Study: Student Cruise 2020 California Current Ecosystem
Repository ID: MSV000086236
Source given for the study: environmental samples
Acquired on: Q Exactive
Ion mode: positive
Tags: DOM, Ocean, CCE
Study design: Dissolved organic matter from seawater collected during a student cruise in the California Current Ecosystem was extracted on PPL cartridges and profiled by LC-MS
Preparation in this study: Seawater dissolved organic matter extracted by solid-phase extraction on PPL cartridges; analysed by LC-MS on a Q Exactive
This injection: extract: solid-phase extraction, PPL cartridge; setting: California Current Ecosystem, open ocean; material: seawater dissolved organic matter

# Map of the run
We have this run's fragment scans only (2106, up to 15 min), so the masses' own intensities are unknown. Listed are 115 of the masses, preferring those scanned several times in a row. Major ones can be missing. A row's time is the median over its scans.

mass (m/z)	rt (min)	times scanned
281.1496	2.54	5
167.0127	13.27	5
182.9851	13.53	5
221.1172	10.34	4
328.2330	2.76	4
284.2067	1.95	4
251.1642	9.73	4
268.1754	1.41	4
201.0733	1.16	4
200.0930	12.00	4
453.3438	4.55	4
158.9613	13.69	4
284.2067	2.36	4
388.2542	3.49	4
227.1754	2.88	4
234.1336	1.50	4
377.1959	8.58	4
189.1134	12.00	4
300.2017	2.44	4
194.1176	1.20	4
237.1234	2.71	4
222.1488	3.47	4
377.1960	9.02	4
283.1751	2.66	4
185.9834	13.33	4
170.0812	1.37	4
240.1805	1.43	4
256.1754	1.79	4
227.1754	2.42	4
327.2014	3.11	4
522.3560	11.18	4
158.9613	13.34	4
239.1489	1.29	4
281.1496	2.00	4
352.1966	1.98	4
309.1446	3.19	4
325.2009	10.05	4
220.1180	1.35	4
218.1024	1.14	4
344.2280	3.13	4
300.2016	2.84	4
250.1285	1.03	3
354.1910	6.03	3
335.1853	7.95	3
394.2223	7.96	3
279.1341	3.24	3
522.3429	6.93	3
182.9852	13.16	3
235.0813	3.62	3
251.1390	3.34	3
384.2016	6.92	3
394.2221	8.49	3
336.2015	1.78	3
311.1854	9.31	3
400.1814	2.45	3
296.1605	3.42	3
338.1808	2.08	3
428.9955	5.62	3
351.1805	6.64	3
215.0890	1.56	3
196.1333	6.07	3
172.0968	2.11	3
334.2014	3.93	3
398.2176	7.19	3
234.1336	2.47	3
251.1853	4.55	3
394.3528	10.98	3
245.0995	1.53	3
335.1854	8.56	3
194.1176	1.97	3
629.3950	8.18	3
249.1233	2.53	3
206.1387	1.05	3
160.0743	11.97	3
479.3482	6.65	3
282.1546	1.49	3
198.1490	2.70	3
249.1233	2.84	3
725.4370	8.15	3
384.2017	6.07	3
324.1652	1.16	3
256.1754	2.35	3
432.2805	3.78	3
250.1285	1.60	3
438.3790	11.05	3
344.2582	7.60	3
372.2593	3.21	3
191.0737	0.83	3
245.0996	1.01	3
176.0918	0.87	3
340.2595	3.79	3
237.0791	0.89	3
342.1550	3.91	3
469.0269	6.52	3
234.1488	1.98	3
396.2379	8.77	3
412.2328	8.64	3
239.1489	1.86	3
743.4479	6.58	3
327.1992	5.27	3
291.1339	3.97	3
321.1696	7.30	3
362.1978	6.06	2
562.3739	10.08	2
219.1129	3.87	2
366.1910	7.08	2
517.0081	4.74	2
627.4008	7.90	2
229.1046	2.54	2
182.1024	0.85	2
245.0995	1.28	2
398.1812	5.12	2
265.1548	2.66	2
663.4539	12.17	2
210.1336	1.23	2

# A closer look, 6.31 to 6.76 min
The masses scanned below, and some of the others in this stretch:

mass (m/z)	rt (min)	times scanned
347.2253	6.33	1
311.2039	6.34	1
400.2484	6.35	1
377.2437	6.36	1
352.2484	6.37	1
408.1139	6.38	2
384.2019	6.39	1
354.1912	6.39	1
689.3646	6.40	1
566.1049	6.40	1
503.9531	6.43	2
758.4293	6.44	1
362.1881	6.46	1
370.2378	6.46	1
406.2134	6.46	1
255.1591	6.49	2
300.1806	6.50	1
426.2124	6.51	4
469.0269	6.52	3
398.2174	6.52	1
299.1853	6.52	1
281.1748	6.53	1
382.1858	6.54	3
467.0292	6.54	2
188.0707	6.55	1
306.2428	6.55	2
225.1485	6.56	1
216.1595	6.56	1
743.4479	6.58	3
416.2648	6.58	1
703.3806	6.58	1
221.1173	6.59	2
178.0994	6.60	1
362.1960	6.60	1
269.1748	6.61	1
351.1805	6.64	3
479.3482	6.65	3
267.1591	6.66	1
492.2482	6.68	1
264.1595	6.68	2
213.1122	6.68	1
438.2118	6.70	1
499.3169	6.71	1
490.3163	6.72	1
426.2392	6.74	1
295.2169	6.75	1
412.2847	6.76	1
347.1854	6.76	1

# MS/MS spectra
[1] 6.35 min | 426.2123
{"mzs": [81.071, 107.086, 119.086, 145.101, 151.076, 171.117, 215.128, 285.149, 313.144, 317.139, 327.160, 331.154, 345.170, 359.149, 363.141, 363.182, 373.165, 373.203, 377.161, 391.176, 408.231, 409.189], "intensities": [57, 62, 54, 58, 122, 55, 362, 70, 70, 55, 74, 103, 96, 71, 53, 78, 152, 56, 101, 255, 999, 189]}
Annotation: Ion C21H32NO8+, likely [M+NH4]+ of C21H28O8; structure open.

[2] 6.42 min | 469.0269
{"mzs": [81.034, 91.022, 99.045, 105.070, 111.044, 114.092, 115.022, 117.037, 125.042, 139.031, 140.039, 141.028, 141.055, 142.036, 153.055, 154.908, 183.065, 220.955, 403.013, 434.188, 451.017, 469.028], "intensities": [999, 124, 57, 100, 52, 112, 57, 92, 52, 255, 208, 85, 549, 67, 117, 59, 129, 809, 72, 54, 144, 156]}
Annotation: Mass differences fit H2O to 451.017. Fragments with one fitting formula: 153.055 C8H9O3+, 141.055 C7H9O3+, 114.092 C6H12NO+, 111.044 C6H7O2+, 105.070 C8H9+, 99.045 C5H7O2+, 81.034 C5H5O+. No formula scored well. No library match.

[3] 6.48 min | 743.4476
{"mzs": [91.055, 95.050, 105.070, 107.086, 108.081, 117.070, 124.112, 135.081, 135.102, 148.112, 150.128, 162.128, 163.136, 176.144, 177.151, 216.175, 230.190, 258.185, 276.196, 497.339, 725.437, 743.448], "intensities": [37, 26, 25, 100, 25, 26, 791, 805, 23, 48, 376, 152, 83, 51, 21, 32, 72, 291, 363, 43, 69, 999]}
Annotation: Tentative formulas, best first: C41H63N2O10+, score 0.62. The first would be C41H62N2O10 as [M+H]+. Under C41H63N2O10+: fragment formulas: 497.339 C30H45N2O4+, 276.196 C17H26NO2+, 258.185 C17H24NO+, 230.190 C16H24N+, 176.144 C12H18N+, 162.128 C11H16N+, 150.128 C10H16N+, 148.112 C10H14N+, 135.081 C9H11O+, 124.112 C8H14N+, 107.086 C8H11+, 91.055 C7H7+. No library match.

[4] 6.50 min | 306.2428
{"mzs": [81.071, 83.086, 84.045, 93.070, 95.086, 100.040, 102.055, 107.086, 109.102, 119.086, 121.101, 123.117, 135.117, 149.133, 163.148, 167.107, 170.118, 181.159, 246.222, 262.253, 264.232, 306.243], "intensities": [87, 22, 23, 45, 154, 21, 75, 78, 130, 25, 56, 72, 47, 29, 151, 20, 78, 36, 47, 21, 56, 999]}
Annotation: Ion formula C19H32NO2+; adduct and structure open. Confidence 0.99.
Peak assignments: m/z 306.243 C19H32NO2+ precursor | m/z 264.232 C17H30NO+ | m/z 262.253 C18H32N+ | m/z 246.222 C17H28N+ | m/z 181.159 C12H21O+ | m/z 170.118 C9H16NO2+ | m/z 167.107 C10H15O2+ | m/z 163.148 C12H19+ | m/z 149.133 C11H17+ | m/z 135.117 C10H15+ | m/z 123.117 C9H15+ | m/z 121.101 C9H13+ | m/z 119.086 C9H11+ | m/z 109.102 C8H13+ | m/z 107.086 C8H11+ | m/z 102.055 C4H8NO2+ | m/z 100.040 C4H6NO2+ | m/z 95.086 C7H11+ | m/z 93.070 C7H9+ | m/z 84.045 C4H6NO+ | m/z 83.086 C6H11+ | m/z 81.071 C6H9+

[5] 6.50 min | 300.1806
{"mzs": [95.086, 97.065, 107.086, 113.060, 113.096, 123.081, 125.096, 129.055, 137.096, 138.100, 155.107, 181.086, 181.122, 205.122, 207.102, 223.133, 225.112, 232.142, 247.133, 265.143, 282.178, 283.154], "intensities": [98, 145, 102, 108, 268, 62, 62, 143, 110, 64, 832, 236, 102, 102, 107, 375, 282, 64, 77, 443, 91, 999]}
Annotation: Ion C15H26NO5+, likely [M+NH4]+ of C15H22O5; structure open. Confidence 0.99.
Peak assignments: m/z 283.154 C15H23O5+ | m/z 265.143 C15H21O4+ | m/z 247.133 C15H19O3+ | m/z 225.112 C12H17O4+ | m/z 223.133 C13H19O3+ | m/z 207.102 C12H15O3+ | m/z 205.122 C13H17O2+ | m/z 181.122 C11H17O2+ | m/z 181.086 C10H13O3+ | m/z 155.107 C9H15O2+ | m/z 137.096 C9H13O+ | m/z 129.055 C6H9O3+ | m/z 125.096 C8H13O+ | m/z 123.081 C8H11O+ | m/z 113.096 C7H13O+ | m/z 113.060 C6H9O2+ | m/z 107.086 C8H11+ | m/z 97.065 C6H9O+ | m/z 95.086 C7H11+

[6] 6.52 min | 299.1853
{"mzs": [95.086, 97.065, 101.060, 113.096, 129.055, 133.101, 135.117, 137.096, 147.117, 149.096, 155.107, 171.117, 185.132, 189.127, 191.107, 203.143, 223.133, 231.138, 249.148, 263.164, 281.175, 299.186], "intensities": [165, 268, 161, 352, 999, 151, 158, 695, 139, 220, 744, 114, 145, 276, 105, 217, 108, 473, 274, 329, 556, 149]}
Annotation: Ion formula C16H27O5+; adduct and structure open. Confidence 1.00.
Peak assignments: m/z 299.186 C16H27O5+ precursor | m/z 281.175 C16H25O4+ | m/z 263.164 C16H23O3+ | m/z 249.148 C15H21O3+ | m/z 231.138 C15H19O2+ | m/z 223.133 C13H19O3+ | m/z 203.143 C14H19O+ | m/z 189.127 C13H17O+ | m/z 185.132 C14H17+ | m/z 171.117 C13H15+ | m/z 155.107 C9H15O2+ | m/z 149.096 C10H13O+ | m/z 147.117 C11H15+ | m/z 137.096 C9H13O+ | m/z 135.117 C10H15+ | m/z 129.055 C6H9O3+ | m/z 113.096 C7H13O+ | m/z 101.060 C5H9O2+ | m/z 97.065 C6H9O+ | m/z 95.086 C7H11+

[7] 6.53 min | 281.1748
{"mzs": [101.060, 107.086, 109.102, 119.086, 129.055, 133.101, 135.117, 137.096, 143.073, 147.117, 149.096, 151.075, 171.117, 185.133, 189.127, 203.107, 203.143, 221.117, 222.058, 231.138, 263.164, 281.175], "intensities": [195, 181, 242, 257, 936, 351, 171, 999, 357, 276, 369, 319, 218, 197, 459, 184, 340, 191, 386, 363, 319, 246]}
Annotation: Ion formula C16H25O4+; adduct and structure open. Confidence 1.00.
Peak assignments: m/z 281.175 C16H25O4+ precursor | m/z 263.164 C16H23O3+ | m/z 231.138 C15H19O2+ | m/z 203.143 C14H19O+ | m/z 203.107 C13H15O2+ | m/z 189.127 C13H17O+ | m/z 185.133 C14H17+ | m/z 171.117 C13H15+ | m/z 151.075 C9H11O2+ | m/z 149.096 C10H13O+ | m/z 147.117 C11H15+ | m/z 137.096 C9H13O+ | m/z 135.117 C10H15+ | m/z 129.055 C6H9O3+ | m/z 119.086 C9H11+ | m/z 109.102 C8H13+ | m/z 107.086 C8H11+ | m/z 101.060 C5H9O2+

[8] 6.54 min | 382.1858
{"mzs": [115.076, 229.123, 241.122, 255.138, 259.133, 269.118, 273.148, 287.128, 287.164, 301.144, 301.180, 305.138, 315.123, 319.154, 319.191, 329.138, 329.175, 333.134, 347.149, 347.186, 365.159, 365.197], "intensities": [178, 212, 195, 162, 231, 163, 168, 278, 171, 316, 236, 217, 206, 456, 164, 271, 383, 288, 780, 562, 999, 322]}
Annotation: Ion C19H28NO7+, likely [M+NH4]+ of C19H24O7; structure open. Confidence 0.93.
Peak assignments: m/z 333.134 C18H21O6+ | m/z 319.154 C18H23O5+ | m/z 315.123 C18H19O5+ | m/z 305.138 C17H21O5+ | m/z 301.144 C18H21O4+ | m/z 287.164 C18H23O3+ | m/z 287.128 C17H19O4+ | m/z 273.148 C17H21O3+ | m/z 269.118 C17H17O3+ | m/z 259.133 C16H19O3+ | m/z 241.122 C16H17O2+ | m/z 229.123 C15H17O2+ | m/z 115.076 C6H11O2+

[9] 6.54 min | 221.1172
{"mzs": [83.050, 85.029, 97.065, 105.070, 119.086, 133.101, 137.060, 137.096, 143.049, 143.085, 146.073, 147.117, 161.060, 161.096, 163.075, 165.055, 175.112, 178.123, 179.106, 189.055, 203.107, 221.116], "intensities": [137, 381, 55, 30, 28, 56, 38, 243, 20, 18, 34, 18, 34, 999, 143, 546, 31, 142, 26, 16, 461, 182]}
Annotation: Ion formula C13H17O3+; adduct and structure open. Confidence 1.00.
Peak assignments: m/z 221.116 C13H17O3+ precursor | m/z 203.107 C13H15O2+ | m/z 165.055 C9H9O3+ | m/z 163.075 C10H11O2+ | m/z 161.096 C11H13O+ | m/z 137.096 C9H13O+ | m/z 97.065 C6H9O+ | m/z 85.029 C4H5O2+ | m/z 83.050 C5H7O+

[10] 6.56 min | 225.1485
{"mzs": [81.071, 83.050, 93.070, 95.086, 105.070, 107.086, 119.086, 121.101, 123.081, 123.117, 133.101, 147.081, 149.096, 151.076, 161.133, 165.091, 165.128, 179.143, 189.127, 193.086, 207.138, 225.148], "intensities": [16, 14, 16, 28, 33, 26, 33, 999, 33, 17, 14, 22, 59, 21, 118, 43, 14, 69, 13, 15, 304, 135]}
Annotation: Ion C13H21O3+, likely [M+H]+ of C13H20O3; structure open. Confidence 0.94.
Peak assignments: m/z 225.148 C13H21O3+ precursor | m/z 207.138 C13H19O2+ | m/z 179.143 C12H19O+ | m/z 165.091 C10H13O2+ | m/z 161.133 C12H17+ | m/z 149.096 C10H13O+ | m/z 121.101 C9H13+

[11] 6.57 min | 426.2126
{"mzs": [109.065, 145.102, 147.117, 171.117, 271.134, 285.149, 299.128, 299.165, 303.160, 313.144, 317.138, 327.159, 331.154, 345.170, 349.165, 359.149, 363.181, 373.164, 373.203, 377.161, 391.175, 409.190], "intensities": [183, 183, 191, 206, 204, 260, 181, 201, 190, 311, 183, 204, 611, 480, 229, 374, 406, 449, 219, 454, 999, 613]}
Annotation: Ion C21H32NO8+, likely [M+NH4]+ of C21H28O8; structure open. Confidence 0.96.
Peak assignments: m/z 391.175 C21H27O7+ | m/z 377.161 C20H25O7+ | m/z 373.164 C21H25O6+ | m/z 363.181 C20H27O6+ | m/z 359.149 C20H23O6+ | m/z 349.165 C19H25O6+ | m/z 345.170 C20H25O5+ | m/z 331.154 C19H23O5+ | m/z 327.159 C20H23O4+ | m/z 317.138 C18H21O5+ | m/z 313.144 C19H21O4+ | m/z 303.160 C18H23O4+ | m/z 299.165 C19H23O3+ | m/z 299.128 C18H19O4+ | m/z 285.149 C18H21O3+ | m/z 171.117 C13H15+ | m/z 147.117 C11H15+ | m/z 145.102 C11H13+ | m/z 109.065 C7H9O+

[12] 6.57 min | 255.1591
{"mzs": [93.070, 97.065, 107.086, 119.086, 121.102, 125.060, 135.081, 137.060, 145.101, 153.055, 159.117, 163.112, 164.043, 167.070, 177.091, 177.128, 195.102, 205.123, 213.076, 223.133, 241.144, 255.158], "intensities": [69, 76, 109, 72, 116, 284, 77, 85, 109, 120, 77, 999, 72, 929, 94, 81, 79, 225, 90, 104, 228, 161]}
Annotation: Ion formula C14H23O4+; adduct and structure open. Confidence 1.00.
Peak assignments: m/z 255.158 C14H23O4+ precursor | m/z 241.144 C13H21O4+ | m/z 223.133 C13H19O3+ | m/z 205.123 C13H17O2+ | m/z 195.102 C11H15O3+ | m/z 177.128 C12H17O+ | m/z 177.091 C11H13O2+ | m/z 167.070 C9H11O3+ | m/z 163.112 C11H15O+ | m/z 159.117 C12H15+ | m/z 153.055 C8H9O3+ | m/z 145.101 C11H13+ | m/z 137.060 C8H9O2+ | m/z 135.081 C9H11O+ | m/z 125.060 C7H9O2+ | m/z 121.102 C9H13+ | m/z 119.086 C9H11+ | m/z 107.086 C8H11+ | m/z 97.065 C6H9O+ | m/z 93.070 C7H9+

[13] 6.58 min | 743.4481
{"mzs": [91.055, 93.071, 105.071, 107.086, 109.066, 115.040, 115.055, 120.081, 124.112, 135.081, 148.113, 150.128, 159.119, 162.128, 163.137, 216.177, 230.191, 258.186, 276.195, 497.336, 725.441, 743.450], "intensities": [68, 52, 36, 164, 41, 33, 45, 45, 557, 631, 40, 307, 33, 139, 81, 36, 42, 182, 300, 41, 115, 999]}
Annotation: Ion C48H57F2N4O+; neutral C48H56F2N4O, RDBE 22; structure open.
Peak assignments: m/z 743.450 C48H57F2N4O+ precursor | m/z 725.441 C48H55F2N4+ | m/z 276.195 C15H24N4O+• | m/z 258.186 C17H24NO+ | m/z 230.191 C16H24N+ | m/z 216.177 C12H23FNO+ | m/z 162.128 C11H16N+ | m/z 159.119 C9H16FO+ | m/z 150.128 C10H16N+ | m/z 135.081 C9H11O+ | m/z 124.112 C8H14N+ | m/z 109.066 C7H9O+ | m/z 107.086 C8H11+

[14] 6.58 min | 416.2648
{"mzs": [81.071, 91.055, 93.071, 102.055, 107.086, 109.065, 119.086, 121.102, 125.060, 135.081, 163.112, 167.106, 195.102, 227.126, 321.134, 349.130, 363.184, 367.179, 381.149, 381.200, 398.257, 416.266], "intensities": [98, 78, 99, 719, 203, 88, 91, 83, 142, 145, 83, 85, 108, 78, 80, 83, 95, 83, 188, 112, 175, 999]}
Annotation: Ion C21H38NO7+, likely [M+H]+ of C21H37NO7; structure open. Confidence 0.83.
Peak assignments: m/z 416.266 C21H38NO7+ precursor | m/z 195.102 C11H15O3+ | m/z 167.106 C10H15O2+ | m/z 163.112 C11H15O+ | m/z 135.081 C9H11O+ | m/z 125.060 C7H9O2+ | m/z 121.102 C9H13+ | m/z 119.086 C9H11+ | m/z 109.065 C7H9O+ | m/z 107.086 C8H11+ | m/z 102.055 C4H8NO2+ | m/z 93.071 C7H9+ | m/z 91.055 C7H7+ | m/z 81.071 C6H9+

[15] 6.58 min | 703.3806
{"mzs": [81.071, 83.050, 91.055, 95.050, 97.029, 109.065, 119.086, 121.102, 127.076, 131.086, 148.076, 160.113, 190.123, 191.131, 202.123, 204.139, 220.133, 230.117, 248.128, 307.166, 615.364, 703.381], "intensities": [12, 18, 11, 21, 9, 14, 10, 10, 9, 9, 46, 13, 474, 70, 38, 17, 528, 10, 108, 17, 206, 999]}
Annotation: Tentative formulas, best first: C37H55N2O11+, score 0.13. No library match.

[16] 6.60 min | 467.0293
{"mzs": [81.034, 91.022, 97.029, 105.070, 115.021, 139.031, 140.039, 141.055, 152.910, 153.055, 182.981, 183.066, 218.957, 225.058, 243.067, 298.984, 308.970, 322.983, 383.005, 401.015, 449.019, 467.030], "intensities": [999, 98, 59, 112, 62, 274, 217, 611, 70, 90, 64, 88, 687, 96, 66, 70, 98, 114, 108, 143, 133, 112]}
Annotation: Fragments with one fitting formula: 153.055 C8H9O3+, 141.055 C7H9O3+, 105.070 C8H9+, 97.029 C5H5O2+, 81.034 C5H5O+. No formula scored well. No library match.

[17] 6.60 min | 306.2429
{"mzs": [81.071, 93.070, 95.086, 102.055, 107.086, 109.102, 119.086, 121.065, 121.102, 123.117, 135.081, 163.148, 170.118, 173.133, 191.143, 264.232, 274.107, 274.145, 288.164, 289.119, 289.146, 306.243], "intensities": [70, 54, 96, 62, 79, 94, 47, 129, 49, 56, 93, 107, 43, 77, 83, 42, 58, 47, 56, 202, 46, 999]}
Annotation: Tentative composition C19H32NO2+. This scan alone may not settle the call. Confidence 0.78.
Peak assignments: m/z 306.243 C19H32NO2+ precursor | m/z 264.232 C17H30NO+ | m/z 191.143 C13H19O+ | m/z 173.133 C13H17+ | m/z 170.118 C9H16NO2+ | m/z 163.148 C12H19+ | m/z 135.081 C9H11O+ | m/z 123.117 C9H15+ | m/z 121.102 C9H13+ | m/z 121.065 C8H9O+ | m/z 119.086 C9H11+ | m/z 109.102 C8H13+ | m/z 107.086 C8H11+ | m/z 102.055 C4H8NO2+ | m/z 95.086 C7H11+ | m/z 93.070 C7H9+ | m/z 81.071 C6H9+

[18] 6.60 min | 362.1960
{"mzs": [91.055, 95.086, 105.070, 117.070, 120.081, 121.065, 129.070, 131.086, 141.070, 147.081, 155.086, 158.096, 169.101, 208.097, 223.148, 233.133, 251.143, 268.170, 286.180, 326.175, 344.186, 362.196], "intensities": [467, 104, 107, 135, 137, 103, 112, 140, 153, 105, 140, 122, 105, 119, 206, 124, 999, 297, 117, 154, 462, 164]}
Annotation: Ion formula C20H28NO5+; adduct and structure open. Confidence 1.00.
Peak assignments: m/z 362.196 C20H28NO5+ precursor | m/z 344.186 C20H26NO4+ | m/z 326.175 C20H24NO3+ | m/z 286.180 C18H24NO2+ | m/z 268.170 C18H22NO+ | m/z 251.143 C18H19O+ | m/z 233.133 C18H17+ | m/z 223.148 C17H19+ | m/z 208.097 C11H14NO3+ | m/z 169.101 C13H13+ | m/z 158.096 C11H12N+ | m/z 155.086 C12H11+ | m/z 147.081 C10H11O+ | m/z 141.070 C11H9+ | m/z 131.086 C10H11+ | m/z 129.070 C10H9+ | m/z 121.065 C8H9O+ | m/z 120.081 C8H10N+ | m/z 117.070 C9H9+ | m/z 105.070 C8H9+ | m/z 95.086 C7H11+ | m/z 91.055 C7H7+

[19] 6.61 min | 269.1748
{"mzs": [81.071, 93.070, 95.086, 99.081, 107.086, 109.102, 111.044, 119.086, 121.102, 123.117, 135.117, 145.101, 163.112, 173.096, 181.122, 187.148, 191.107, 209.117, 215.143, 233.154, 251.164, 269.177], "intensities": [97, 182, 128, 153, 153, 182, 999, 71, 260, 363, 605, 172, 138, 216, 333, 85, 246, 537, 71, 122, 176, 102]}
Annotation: Ion C15H25O4+, likely [M+H]+ of C15H24O4; structure open. Confidence 0.72.
Peak assignments: m/z 269.177 C15H25O4+ precursor | m/z 251.164 C15H23O3+ | m/z 233.154 C15H21O2+ | m/z 215.143 C15H19O+ | m/z 209.117 C12H17O3+ | m/z 191.107 C12H15O2+ | m/z 187.148 C14H19+ | m/z 181.122 C11H17O2+ | m/z 173.096 C12H13O+ | m/z 163.112 C11H15O+ | m/z 145.101 C11H13+ | m/z 135.117 C10H15+ | m/z 123.117 C9H15+ | m/z 121.102 C9H13+ | m/z 119.086 C9H11+ | m/z 111.044 C6H7O2+ | m/z 109.102 C8H13+ | m/z 107.086 C8H11+ | m/z 99.081 C6H11O+ | m/z 95.086 C7H11+ | m/z 93.070 C7H9+ | m/z 81.071 C6H9+

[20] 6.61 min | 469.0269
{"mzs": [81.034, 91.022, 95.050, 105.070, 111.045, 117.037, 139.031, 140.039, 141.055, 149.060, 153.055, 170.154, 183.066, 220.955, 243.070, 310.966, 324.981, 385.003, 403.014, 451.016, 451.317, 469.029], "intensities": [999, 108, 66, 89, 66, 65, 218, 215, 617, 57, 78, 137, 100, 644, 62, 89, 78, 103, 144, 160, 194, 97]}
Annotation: Fragments with one fitting formula: 170.154 C10H20NO+, 153.055 C8H9O3+, 141.055 C7H9O3+, 111.045 C6H7O2+, 105.070 C8H9+, 95.050 C6H7O+, 81.034 C5H5O+. No formula scored well. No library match.

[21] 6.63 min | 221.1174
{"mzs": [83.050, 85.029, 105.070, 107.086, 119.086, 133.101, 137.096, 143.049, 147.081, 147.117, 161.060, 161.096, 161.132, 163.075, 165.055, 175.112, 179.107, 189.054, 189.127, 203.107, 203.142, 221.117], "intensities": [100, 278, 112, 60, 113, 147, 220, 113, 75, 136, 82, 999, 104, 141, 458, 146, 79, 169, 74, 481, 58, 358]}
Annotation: Ion formula C13H17O3+; adduct and structure open. Confidence 1.00.
Peak assignments: m/z 221.117 C13H17O3+ precursor | m/z 203.107 C13H15O2+ | m/z 179.107 C11H15O2+ | m/z 175.112 C12H15O+ | m/z 165.055 C9H9O3+ | m/z 163.075 C10H11O2+ | m/z 161.096 C11H13O+ | m/z 161.060 C10H9O2+ | m/z 147.117 C11H15+ | m/z 147.081 C10H11O+ | m/z 143.049 C10H7O+ | m/z 137.096 C9H13O+ | m/z 119.086 C9H11+ | m/z 107.086 C8H11+ | m/z 105.070 C8H9+ | m/z 85.029 C4H5O2+ | m/z 83.050 C5H7O+

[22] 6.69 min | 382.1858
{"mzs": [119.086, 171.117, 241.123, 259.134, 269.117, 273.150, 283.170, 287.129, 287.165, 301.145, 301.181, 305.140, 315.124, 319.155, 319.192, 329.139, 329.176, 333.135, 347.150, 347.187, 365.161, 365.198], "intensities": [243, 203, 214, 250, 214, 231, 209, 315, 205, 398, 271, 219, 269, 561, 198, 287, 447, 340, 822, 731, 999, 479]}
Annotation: Ion C19H28NO7+, likely [M+NH4]+ of C19H24O7; structure open. Confidence 0.94.
Peak assignments: m/z 365.161 C19H25O7+ | m/z 347.150 C19H23O6+ | m/z 333.135 C18H21O6+ | m/z 329.139 C19H21O5+ | m/z 319.155 C18H23O5+ | m/z 315.124 C18H19O5+ | m/z 305.140 C17H21O5+ | m/z 301.145 C18H21O4+ | m/z 287.165 C18H23O3+ | m/z 287.129 C17H19O4+ | m/z 273.150 C17H21O3+ | m/z 269.117 C17H17O3+ | m/z 259.134 C16H19O3+ | m/z 241.123 C16H17O2+ | m/z 171.117 C13H15+ | m/z 119.086 C9H11+

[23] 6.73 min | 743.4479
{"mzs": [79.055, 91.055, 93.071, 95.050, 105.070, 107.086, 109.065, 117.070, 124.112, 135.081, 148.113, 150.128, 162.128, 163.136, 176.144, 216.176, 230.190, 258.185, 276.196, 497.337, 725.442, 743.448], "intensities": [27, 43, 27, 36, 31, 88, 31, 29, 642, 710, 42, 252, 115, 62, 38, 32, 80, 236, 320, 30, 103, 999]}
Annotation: Fragments with one fitting formula: 150.128 C10H16N+, 148.113 C10H14N+, 135.081 C9H11O+, 124.112 C8H14N+, 107.086 C8H11+, 95.050 C6H7O+. No formula scored well. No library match.

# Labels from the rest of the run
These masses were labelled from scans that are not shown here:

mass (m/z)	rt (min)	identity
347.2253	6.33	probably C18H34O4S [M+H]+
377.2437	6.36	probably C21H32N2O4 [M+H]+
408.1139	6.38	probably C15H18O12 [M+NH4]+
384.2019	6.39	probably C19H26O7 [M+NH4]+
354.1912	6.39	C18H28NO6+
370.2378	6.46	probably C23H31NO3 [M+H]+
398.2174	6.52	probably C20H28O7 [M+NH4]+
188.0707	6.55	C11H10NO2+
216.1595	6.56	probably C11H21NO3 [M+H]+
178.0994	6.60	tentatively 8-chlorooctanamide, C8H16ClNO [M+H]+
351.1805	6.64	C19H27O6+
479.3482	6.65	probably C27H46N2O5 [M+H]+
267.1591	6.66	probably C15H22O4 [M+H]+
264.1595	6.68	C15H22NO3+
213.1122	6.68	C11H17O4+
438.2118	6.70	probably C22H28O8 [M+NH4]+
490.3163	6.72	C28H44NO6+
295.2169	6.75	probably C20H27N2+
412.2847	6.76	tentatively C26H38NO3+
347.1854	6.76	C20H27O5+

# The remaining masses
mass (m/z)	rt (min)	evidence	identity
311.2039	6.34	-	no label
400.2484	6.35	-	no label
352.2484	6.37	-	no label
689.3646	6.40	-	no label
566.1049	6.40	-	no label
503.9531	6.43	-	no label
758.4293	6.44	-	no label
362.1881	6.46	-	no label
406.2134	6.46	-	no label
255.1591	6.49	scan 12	C14H23O4+
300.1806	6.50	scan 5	probably C15H22O5 [M+NH4]+
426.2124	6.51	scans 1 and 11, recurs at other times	probably C21H28O8 [M+NH4]+ (perhaps background, or a peak's tail)
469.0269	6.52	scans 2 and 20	no label
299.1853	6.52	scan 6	C16H27O5+
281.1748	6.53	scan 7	C16H25O4+
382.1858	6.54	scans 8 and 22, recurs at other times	probably C19H24O7 [M+NH4]+ (perhaps background, or a peak's tail)
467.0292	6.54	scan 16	no label
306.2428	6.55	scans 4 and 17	C19H32NO2+
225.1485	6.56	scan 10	probably C13H20O3 [M+H]+
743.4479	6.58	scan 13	C48H57F2N4O+
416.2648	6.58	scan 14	probably C21H37NO7 [M+H]+
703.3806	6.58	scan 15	no label
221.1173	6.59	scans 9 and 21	C13H17O3+
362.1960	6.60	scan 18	C20H28NO5+
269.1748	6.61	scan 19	probably C15H24O4 [M+H]+
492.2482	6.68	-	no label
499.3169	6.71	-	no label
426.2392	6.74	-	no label